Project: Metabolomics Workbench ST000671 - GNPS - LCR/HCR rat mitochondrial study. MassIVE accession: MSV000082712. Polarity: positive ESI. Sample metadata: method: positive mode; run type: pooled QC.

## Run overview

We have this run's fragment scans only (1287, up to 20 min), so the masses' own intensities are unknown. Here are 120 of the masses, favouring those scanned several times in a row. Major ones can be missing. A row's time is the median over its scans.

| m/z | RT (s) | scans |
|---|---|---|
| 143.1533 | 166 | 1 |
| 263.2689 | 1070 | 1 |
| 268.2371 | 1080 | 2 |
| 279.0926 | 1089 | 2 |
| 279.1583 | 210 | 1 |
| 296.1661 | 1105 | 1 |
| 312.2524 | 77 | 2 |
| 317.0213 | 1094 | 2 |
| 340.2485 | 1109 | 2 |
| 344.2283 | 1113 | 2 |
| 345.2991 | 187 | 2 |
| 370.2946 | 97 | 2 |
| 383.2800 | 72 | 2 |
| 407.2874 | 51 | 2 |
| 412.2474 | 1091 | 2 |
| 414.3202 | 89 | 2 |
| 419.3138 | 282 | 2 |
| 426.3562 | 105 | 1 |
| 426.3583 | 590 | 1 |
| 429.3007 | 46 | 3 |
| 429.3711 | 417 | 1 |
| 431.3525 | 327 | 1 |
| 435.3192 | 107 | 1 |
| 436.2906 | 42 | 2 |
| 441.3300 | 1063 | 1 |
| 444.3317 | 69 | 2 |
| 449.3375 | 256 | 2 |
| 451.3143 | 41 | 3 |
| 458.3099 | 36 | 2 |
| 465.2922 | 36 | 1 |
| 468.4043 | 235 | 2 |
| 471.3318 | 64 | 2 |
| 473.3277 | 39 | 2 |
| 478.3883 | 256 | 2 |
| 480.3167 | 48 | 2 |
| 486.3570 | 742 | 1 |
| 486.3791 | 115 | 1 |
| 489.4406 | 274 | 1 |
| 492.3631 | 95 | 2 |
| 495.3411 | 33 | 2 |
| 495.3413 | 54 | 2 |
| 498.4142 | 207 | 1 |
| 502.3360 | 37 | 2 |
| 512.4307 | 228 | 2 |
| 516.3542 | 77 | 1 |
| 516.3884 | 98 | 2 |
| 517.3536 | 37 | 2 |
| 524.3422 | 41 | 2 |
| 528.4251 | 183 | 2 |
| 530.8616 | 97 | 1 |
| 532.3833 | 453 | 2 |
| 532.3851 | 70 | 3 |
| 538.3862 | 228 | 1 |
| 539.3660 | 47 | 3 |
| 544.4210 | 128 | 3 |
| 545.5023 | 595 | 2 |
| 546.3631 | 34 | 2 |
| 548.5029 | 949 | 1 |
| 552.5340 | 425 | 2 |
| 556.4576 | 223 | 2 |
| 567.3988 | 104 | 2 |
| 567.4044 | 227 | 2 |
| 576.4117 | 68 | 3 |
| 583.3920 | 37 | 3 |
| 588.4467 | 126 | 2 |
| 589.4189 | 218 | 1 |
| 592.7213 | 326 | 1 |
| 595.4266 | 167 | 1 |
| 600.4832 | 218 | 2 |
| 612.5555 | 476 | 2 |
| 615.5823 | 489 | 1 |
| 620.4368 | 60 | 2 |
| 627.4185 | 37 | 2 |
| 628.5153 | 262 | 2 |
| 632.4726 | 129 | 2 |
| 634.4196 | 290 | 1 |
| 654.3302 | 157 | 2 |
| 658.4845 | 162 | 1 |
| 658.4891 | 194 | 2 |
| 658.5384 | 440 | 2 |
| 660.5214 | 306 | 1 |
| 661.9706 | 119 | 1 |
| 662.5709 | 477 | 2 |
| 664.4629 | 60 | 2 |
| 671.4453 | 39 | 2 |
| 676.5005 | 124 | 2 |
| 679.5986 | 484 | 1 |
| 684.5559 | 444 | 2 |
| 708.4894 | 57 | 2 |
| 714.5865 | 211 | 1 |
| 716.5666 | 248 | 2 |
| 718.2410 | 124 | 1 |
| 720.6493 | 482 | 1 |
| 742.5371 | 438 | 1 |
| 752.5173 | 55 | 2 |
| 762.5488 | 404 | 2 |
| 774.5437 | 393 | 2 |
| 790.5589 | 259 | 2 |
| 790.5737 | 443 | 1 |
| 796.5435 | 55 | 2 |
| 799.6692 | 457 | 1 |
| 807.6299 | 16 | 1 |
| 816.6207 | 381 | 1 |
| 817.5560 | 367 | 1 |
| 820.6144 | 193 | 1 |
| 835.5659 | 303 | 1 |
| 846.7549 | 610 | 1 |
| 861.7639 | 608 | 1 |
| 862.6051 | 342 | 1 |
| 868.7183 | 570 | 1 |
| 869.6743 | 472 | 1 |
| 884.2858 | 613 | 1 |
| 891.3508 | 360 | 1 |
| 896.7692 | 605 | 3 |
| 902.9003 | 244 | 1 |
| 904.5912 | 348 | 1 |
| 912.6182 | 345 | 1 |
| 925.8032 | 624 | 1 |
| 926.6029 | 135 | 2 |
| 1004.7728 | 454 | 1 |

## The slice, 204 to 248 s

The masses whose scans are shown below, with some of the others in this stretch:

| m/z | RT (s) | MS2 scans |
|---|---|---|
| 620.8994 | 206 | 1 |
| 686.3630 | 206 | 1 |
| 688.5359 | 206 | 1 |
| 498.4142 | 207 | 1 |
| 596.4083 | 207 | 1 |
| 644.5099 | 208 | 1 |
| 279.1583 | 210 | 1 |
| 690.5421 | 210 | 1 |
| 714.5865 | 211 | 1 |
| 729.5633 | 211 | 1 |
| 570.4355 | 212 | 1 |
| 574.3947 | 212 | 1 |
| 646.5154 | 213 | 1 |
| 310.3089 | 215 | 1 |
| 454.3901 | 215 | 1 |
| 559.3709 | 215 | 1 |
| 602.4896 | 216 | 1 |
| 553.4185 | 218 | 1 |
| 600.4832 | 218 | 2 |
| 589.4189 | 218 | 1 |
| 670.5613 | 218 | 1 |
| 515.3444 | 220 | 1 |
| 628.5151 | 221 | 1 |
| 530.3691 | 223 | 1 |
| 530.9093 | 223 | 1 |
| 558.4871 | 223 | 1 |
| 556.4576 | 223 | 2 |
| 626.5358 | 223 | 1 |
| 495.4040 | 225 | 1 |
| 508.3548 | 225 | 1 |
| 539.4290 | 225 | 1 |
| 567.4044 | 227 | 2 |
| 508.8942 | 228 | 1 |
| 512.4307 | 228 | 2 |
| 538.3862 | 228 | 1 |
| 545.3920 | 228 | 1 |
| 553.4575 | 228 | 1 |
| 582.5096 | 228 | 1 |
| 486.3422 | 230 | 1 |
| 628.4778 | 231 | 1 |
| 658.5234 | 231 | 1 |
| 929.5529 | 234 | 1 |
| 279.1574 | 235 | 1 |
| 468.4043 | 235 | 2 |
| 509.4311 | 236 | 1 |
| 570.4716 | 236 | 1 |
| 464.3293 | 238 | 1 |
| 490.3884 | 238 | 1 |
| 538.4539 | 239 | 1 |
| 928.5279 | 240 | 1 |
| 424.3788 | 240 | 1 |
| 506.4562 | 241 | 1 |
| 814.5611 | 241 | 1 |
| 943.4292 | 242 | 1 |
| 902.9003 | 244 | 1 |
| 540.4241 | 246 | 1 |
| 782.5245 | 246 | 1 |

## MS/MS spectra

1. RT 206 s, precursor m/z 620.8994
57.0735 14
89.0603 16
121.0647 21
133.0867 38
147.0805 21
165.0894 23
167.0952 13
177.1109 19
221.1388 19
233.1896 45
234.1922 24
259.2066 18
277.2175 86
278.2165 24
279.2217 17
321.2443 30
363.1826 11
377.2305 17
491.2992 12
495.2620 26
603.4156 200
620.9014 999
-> Low-mass fragments fit 133.0867 C6H13O3+, 89.0603 C4H9O2+. Commonly read as 133.0867 (polyethylene glycol unit), though other structures fit.

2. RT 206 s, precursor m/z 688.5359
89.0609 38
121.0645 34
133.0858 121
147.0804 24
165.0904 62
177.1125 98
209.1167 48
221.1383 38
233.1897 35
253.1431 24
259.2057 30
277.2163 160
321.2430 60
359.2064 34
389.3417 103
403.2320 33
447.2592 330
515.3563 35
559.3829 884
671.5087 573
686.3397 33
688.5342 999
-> Ion C38H74NO9+, likely [M+NH4]+ of C38H70O9; structure open. Likely class: Benzene and substituted derivatives.
Peak assignments: 165.0904: C10H13O2+; 209.1167: C12H17O3+; 233.1897: C16H25O+; 277.2163: C18H29O2+; 321.2430: C20H33O3+; 447.2592: C22H39O9+; 559.3829: C30H55O9+; 671.5087: C38H71O9+ loss of NH3; 688.5342: precursor
Ranked candidates for C38H70O9 [M+NH4]+: 0.20 CC(C)(C)CC(C)(C)c1ccc(OCCOCCOCCOCCOCCOCCOCCOCCO)c(C(C)(C)CC(C)(C)C)c1 (in silico); 0.80 other

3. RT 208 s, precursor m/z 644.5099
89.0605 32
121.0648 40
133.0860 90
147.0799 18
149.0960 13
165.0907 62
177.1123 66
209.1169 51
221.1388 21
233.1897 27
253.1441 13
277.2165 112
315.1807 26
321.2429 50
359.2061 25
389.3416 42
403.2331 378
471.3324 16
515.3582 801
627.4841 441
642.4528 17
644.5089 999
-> Ion C36H70NO8+, likely [M+NH4]+ of C36H66O8; structure open. Likely class: Benzene and substituted derivatives.
Peak assignments: 121.0648: C8H9O+; 165.0907: C10H13O2+; 209.1169: C12H17O3+; 277.2165: C18H29O2+; 321.2429: C20H33O3+; 403.2331: C20H35O8+; 515.3582: C28H51O8+; 627.4841: C36H67O8+ loss of NH3; 644.5089: precursor
Ranked candidates for C36H66O8 [M+NH4]+: 0.17 CC(C)(C)CC(C)(C)c1ccc(OCCOCCOCCOCCOCCOCCOCCO)c(C(C)(C)CC(C)(C)C)c1 (in silico); 0.05 CCCCCCCCOCCOCCOCCOCCOCCOCCOCCOc1ccc(C(C)(C)CC(C)(C)C)cc1 (in silico); 0.78 other

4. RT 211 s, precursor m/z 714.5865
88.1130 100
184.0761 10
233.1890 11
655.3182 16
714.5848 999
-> Best ion formula, uncertain: C41H80NO8+.
Peak assignments: 88.1130: C5H14N+; 184.0761: C12H10NO+; 233.1890: C16H25O+; 714.5848: precursor

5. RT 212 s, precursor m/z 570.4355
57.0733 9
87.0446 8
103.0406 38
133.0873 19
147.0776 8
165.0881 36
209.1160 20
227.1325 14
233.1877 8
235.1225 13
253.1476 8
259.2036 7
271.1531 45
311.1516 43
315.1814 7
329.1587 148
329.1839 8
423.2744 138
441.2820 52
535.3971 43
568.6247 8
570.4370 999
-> Mass differences fit H2O + NH3 to 535.3971. Low-mass fragments fit 87.0446 C4H7O2+.

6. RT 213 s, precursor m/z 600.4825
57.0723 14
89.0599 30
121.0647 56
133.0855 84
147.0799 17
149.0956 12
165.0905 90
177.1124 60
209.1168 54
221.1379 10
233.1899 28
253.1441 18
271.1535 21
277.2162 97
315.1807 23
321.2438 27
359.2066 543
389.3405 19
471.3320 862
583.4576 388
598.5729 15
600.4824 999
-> Ion C34H66NO7+, likely [M+NH4]+ of C34H62O7; structure open. Likely class: Benzene and substituted derivatives.
Peak assignments: 121.0647: C8H9O+; 165.0905: C10H13O2+; 209.1168: C12H17O3+; 277.2162: C18H29O2+; 359.2066: C18H31O7+; 471.3320: C26H47O7+; 583.4576: C34H63O7+ loss of NH3; 600.4824: precursor
Ranked candidates for C34H62O7 [M+NH4]+: 0.10 CCCCCCCCOCCOCCOCCOCCOCCOCCOc1ccc(C(C)(C)CC(C)(C)C)cc1 (in silico); 0.09 CC(C)(C)CC(C)(C)c1ccc(OCCOCCOCCOCCOCCOCCO)c(C(C)(C)CC(C)(C)C)c1 (in silico); 0.81 other

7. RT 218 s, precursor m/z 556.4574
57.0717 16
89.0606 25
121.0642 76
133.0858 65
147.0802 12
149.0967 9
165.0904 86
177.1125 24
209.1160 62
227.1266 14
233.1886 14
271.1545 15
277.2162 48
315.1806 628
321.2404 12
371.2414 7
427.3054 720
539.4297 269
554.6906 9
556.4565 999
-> Ion C32H62NO6+, likely [M+NH4]+ of C32H58O6; structure open. Likely class: Benzene and substituted derivatives.
Peak assignments: 121.0642: C8H9O+; 165.0904: C10H13O2+; 277.2162: C18H29O2+; 315.1806: C16H27O6+; 427.3054: C24H43O6+; 539.4297: C32H59O6+ loss of NH3; 556.4565: precursor
Ranked candidates for C32H58O6 [M+NH4]+: 0.13 CCCCCCCCOCCOCCOCCOCCOCCOc1ccc(C(C)(C)CC(C)(C)C)cc1 (in silico); 0.06 CCCCC(CC)COCCOCCOCCOCCOCCOc1ccc(C(C)(C)CC(C)(C)C)cc1 (in silico); 0.81 other

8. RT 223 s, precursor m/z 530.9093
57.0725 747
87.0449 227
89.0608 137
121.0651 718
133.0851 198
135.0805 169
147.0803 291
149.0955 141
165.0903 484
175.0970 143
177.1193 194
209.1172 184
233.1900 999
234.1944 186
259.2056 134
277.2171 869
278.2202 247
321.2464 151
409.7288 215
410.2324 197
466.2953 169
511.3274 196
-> Low-mass fragments fit 121.0651 C8H9O+, 89.0608 C4H9O2+, 87.0449 C4H7O2+.

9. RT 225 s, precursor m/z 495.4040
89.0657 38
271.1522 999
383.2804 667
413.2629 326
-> The ion is C30H55O5+. Another ion of the same compound would help confirm this.

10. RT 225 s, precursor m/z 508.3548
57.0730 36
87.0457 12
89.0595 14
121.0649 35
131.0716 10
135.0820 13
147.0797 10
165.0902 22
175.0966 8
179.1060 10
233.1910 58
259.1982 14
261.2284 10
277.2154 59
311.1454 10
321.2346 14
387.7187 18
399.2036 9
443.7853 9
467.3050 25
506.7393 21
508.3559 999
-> Low-mass fragments fit 89.0595 C4H9O2+. Commonly read as 89.0595 (polyethylene glycol unit), though other structures fit.

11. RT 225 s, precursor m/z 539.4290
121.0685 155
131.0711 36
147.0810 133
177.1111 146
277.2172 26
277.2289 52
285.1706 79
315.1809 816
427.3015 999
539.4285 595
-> Appears at about the same time as scan 7, and the two masses fit one molecule, C32H58O6, as [M+NH4]+ there and [M+H]+ here. The ion is then C32H59O6+.

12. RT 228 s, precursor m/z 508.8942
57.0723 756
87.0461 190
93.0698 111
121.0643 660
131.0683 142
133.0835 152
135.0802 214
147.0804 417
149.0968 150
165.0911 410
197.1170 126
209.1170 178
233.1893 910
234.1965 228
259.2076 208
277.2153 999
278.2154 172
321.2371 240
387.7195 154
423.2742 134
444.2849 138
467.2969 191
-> Low-mass fragments fit 149.0968 C10H13O+, 93.0698 C7H9+.

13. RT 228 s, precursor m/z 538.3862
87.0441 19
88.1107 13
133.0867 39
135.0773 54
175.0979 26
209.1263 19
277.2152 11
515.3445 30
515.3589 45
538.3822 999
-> Low-mass fragments fit 133.0867 C6H13O3+, 87.0441 C4H7O2+. Commonly read as 133.0867 (polyethylene glycol unit), though other structures fit.

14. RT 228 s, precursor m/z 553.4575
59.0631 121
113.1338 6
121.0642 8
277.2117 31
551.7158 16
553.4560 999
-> The ion is C32H61N2O5+. Another ion of the same compound would help confirm this.

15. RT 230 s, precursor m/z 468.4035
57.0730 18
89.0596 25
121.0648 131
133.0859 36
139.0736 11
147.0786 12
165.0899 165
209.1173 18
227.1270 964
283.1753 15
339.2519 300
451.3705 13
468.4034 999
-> Best ion formula, uncertain: C28H54NO4+. Likely class: Benzene and substituted derivatives.
Peak assignments: 121.0648: C8H9O+; 227.1270: C12H19O4+; 339.2519: C20H35O4+; 468.4034: precursor

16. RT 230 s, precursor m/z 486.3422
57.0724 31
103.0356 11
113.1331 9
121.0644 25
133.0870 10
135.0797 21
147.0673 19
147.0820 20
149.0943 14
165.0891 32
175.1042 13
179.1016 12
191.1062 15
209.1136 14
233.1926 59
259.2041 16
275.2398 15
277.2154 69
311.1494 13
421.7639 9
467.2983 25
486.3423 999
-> Best ion formula, uncertain: C26H48NO7+.

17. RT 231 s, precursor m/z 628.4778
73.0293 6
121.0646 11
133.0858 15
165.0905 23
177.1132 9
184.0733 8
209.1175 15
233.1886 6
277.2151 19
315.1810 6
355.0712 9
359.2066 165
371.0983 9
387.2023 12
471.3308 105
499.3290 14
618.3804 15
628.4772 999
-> Formula candidates: C35H66NO8+ 0.62. If C35H66NO8+: fragment formulas: 499.3290 C27H47O8+, 471.3308 C26H47O7+, 387.2023 C19H31O8+, 359.2066 C18H31O7+, 277.2151 C18H29O2+, 209.1175 C12H17O3+, 165.0905 C10H13O2+, 121.0646 C8H9O+.

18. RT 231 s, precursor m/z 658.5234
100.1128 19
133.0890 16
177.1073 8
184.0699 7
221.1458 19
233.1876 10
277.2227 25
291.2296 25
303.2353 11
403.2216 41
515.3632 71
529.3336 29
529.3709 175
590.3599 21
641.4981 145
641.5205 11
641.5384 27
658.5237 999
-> Mass differences fit NH3 to 641.4981. Low-mass fragments fit 100.1128 C6H14N+.

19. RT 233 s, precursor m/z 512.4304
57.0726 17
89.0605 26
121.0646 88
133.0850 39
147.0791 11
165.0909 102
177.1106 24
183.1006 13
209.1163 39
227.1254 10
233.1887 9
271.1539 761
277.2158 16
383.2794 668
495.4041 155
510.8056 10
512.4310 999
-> Ion C30H58NO5+, likely [M+NH4]+ of C30H54O5; structure open. Likely class: Benzene and substituted derivatives.
Peak assignments: 121.0646: C8H9O+; 165.0909: C10H13O2+; 209.1163: C12H17O3+; 271.1539: C14H23O5+; 383.2794: C22H39O5+; 495.4041: C30H55O5+ loss of NH3; 512.4310: precursor
Ranked candidates for C30H54O5 [M+NH4]+: 0.13 CCCCCCCCOCCOCCOCCOCCOc1ccc(C(C)(C)CC(C)(C)C)cc1 (in silico); 0.87 other

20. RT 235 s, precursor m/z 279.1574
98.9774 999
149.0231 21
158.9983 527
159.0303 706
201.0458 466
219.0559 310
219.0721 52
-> Likely calcium adduct ion: CaC10H27N2O4+.

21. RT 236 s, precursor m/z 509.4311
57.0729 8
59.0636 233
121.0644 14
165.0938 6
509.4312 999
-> Best ion formula, uncertain: C30H57N2O4+. Another ion of the same compound would help confirm this.

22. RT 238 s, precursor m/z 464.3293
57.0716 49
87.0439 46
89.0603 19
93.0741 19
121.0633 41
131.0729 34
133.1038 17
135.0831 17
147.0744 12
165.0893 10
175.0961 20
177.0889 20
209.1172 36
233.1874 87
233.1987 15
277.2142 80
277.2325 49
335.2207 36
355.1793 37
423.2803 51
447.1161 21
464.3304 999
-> Low-mass fragments fit 89.0603 C4H9O2+, 87.0439 C4H7O2+. Commonly read as 89.0603 (polyethylene glycol unit), though other structures fit.

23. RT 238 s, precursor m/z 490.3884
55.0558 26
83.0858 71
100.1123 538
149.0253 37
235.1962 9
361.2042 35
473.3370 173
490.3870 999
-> Ion C30H52NO4+, likely [M+H]+ of C30H51NO4; structure open.
Peak assignments: 83.0858: C6H11+; 100.1123: C6H14N+; 490.3870: precursor

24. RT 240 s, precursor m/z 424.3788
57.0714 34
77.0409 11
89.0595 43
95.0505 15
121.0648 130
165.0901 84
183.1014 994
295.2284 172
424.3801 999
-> Best ion formula, uncertain: C26H50NO3+.
Peak assignments: 121.0648: C8H9O+; 165.0901: C10H13O2+; 183.1014: C10H15O3+; 295.2284: C18H31O3+; 424.3801: precursor

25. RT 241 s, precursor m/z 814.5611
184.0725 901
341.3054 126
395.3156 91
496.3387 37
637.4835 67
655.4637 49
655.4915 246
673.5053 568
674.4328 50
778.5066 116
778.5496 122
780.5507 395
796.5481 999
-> Best ion formula, uncertain: C44H81NO10P+. Likely class: Glycerophospholipids.
Peak assignments: 184.0725: C5H15NO4P+; 341.3054: C21H41O3+; 395.3156: C24H43O4+; 796.5481: C44H79NO9P+ loss of H2O

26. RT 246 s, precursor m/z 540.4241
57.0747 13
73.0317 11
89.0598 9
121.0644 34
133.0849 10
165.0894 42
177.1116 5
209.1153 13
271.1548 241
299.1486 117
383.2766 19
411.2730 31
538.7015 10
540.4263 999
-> Best ion formula, uncertain: C31H58NO6+. This spectrum alone may not be enough to confirm it.
Peak assignments: 121.0644: C8H9O+; 271.1548: C14H23O5+; 299.1486: C15H23O6+; 411.2730: C23H39O6+; 540.4263: precursor

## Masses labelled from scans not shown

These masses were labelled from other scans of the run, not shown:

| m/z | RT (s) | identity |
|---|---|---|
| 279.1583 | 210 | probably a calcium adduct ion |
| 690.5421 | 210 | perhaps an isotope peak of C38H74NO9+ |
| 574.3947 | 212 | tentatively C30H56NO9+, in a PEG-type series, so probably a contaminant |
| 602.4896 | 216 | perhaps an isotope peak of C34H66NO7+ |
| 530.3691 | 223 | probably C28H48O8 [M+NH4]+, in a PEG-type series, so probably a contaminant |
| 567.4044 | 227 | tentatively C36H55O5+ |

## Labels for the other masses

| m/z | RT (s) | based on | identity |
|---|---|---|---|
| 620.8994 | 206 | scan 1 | no label |
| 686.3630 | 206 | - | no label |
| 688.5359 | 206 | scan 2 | probably C38H70O9 [M+NH4]+, in a PEG-type series, so probably a contaminant |
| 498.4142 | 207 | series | probably an ethoxylated polymer, in a series with steps of C2H4O |
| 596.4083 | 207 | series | probably an ethoxylated polymer, in a series with steps of C2H4O |
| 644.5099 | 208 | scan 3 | probably C36H66O8 [M+NH4]+, in a PEG-type series, so probably a contaminant |
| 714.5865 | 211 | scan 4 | tentatively C41H80NO8+ |
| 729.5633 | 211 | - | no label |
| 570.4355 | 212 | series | probably an ethoxylated polymer, in a series with steps of C2H4O |
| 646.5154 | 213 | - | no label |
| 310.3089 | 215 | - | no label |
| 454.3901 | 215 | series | probably an ethoxylated polymer, in a series with steps of C2H4O |
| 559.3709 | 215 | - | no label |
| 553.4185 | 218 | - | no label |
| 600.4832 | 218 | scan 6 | probably C34H62O7 [M+NH4]+, in a PEG-type series, so probably a contaminant |
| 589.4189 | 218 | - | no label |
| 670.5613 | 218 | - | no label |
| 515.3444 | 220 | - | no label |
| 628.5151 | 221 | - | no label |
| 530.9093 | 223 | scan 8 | no label |
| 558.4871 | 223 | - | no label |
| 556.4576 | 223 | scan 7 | probably C32H58O6 [M+NH4]+, in a PEG-type series, so probably a contaminant |
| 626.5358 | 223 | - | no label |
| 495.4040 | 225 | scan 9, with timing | probably [M+H]+ of the molecule that gives 512.4307 (C30H54O5), in a PEG-type series, so probably a contaminant |
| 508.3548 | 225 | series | probably an ethoxylated polymer, in a series with steps of C2H4O |
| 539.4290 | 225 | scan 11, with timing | probably [M+H]+ of the molecule that gives 556.4576 (C32H58O6), in a PEG-type series, so probably a contaminant |
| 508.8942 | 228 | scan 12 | no label |
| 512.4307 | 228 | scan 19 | probably C30H54O5 [M+NH4]+, in a PEG-type series, so probably a contaminant |
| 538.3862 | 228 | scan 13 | no label |
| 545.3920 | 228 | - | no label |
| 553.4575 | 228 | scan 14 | probably C32H61N2O5+ |
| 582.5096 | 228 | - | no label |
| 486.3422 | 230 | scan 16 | tentatively C26H48NO7+, in a PEG-type series, so probably a contaminant |
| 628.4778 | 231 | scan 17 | no label |
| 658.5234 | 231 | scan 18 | no label |
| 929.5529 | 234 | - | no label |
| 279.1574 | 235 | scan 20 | probably a calcium adduct ion |
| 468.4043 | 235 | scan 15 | tentatively C28H54NO4+, in a PEG-type series, so probably a contaminant |
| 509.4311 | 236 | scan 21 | tentatively C30H57N2O4+ |
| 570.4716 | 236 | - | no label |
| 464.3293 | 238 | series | probably an ethoxylated polymer, in a series with steps of C2H4O |
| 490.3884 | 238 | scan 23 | probably C30H51NO4 [M+H]+ |
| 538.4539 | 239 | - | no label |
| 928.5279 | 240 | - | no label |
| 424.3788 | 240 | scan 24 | tentatively C26H50NO3+, in a PEG-type series, so probably a contaminant |
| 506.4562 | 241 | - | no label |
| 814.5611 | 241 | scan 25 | tentatively C44H81NO10P+ |
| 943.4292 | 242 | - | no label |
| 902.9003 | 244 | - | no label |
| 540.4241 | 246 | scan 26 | tentatively C31H58NO6+ |
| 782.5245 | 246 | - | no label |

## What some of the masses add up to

- At 223 s, 2 masses probably come from one molecule, C32H58O6, in a PEG-type series, so probably a contaminant: 556.4576 [M+NH4]+ and 539.4290 [M+H]+.
- At 228 s, 2 masses probably come from one molecule, C30H54O5, in a PEG-type series, so probably a contaminant: 512.4307 [M+NH4]+ and 495.4040 [M+H]+.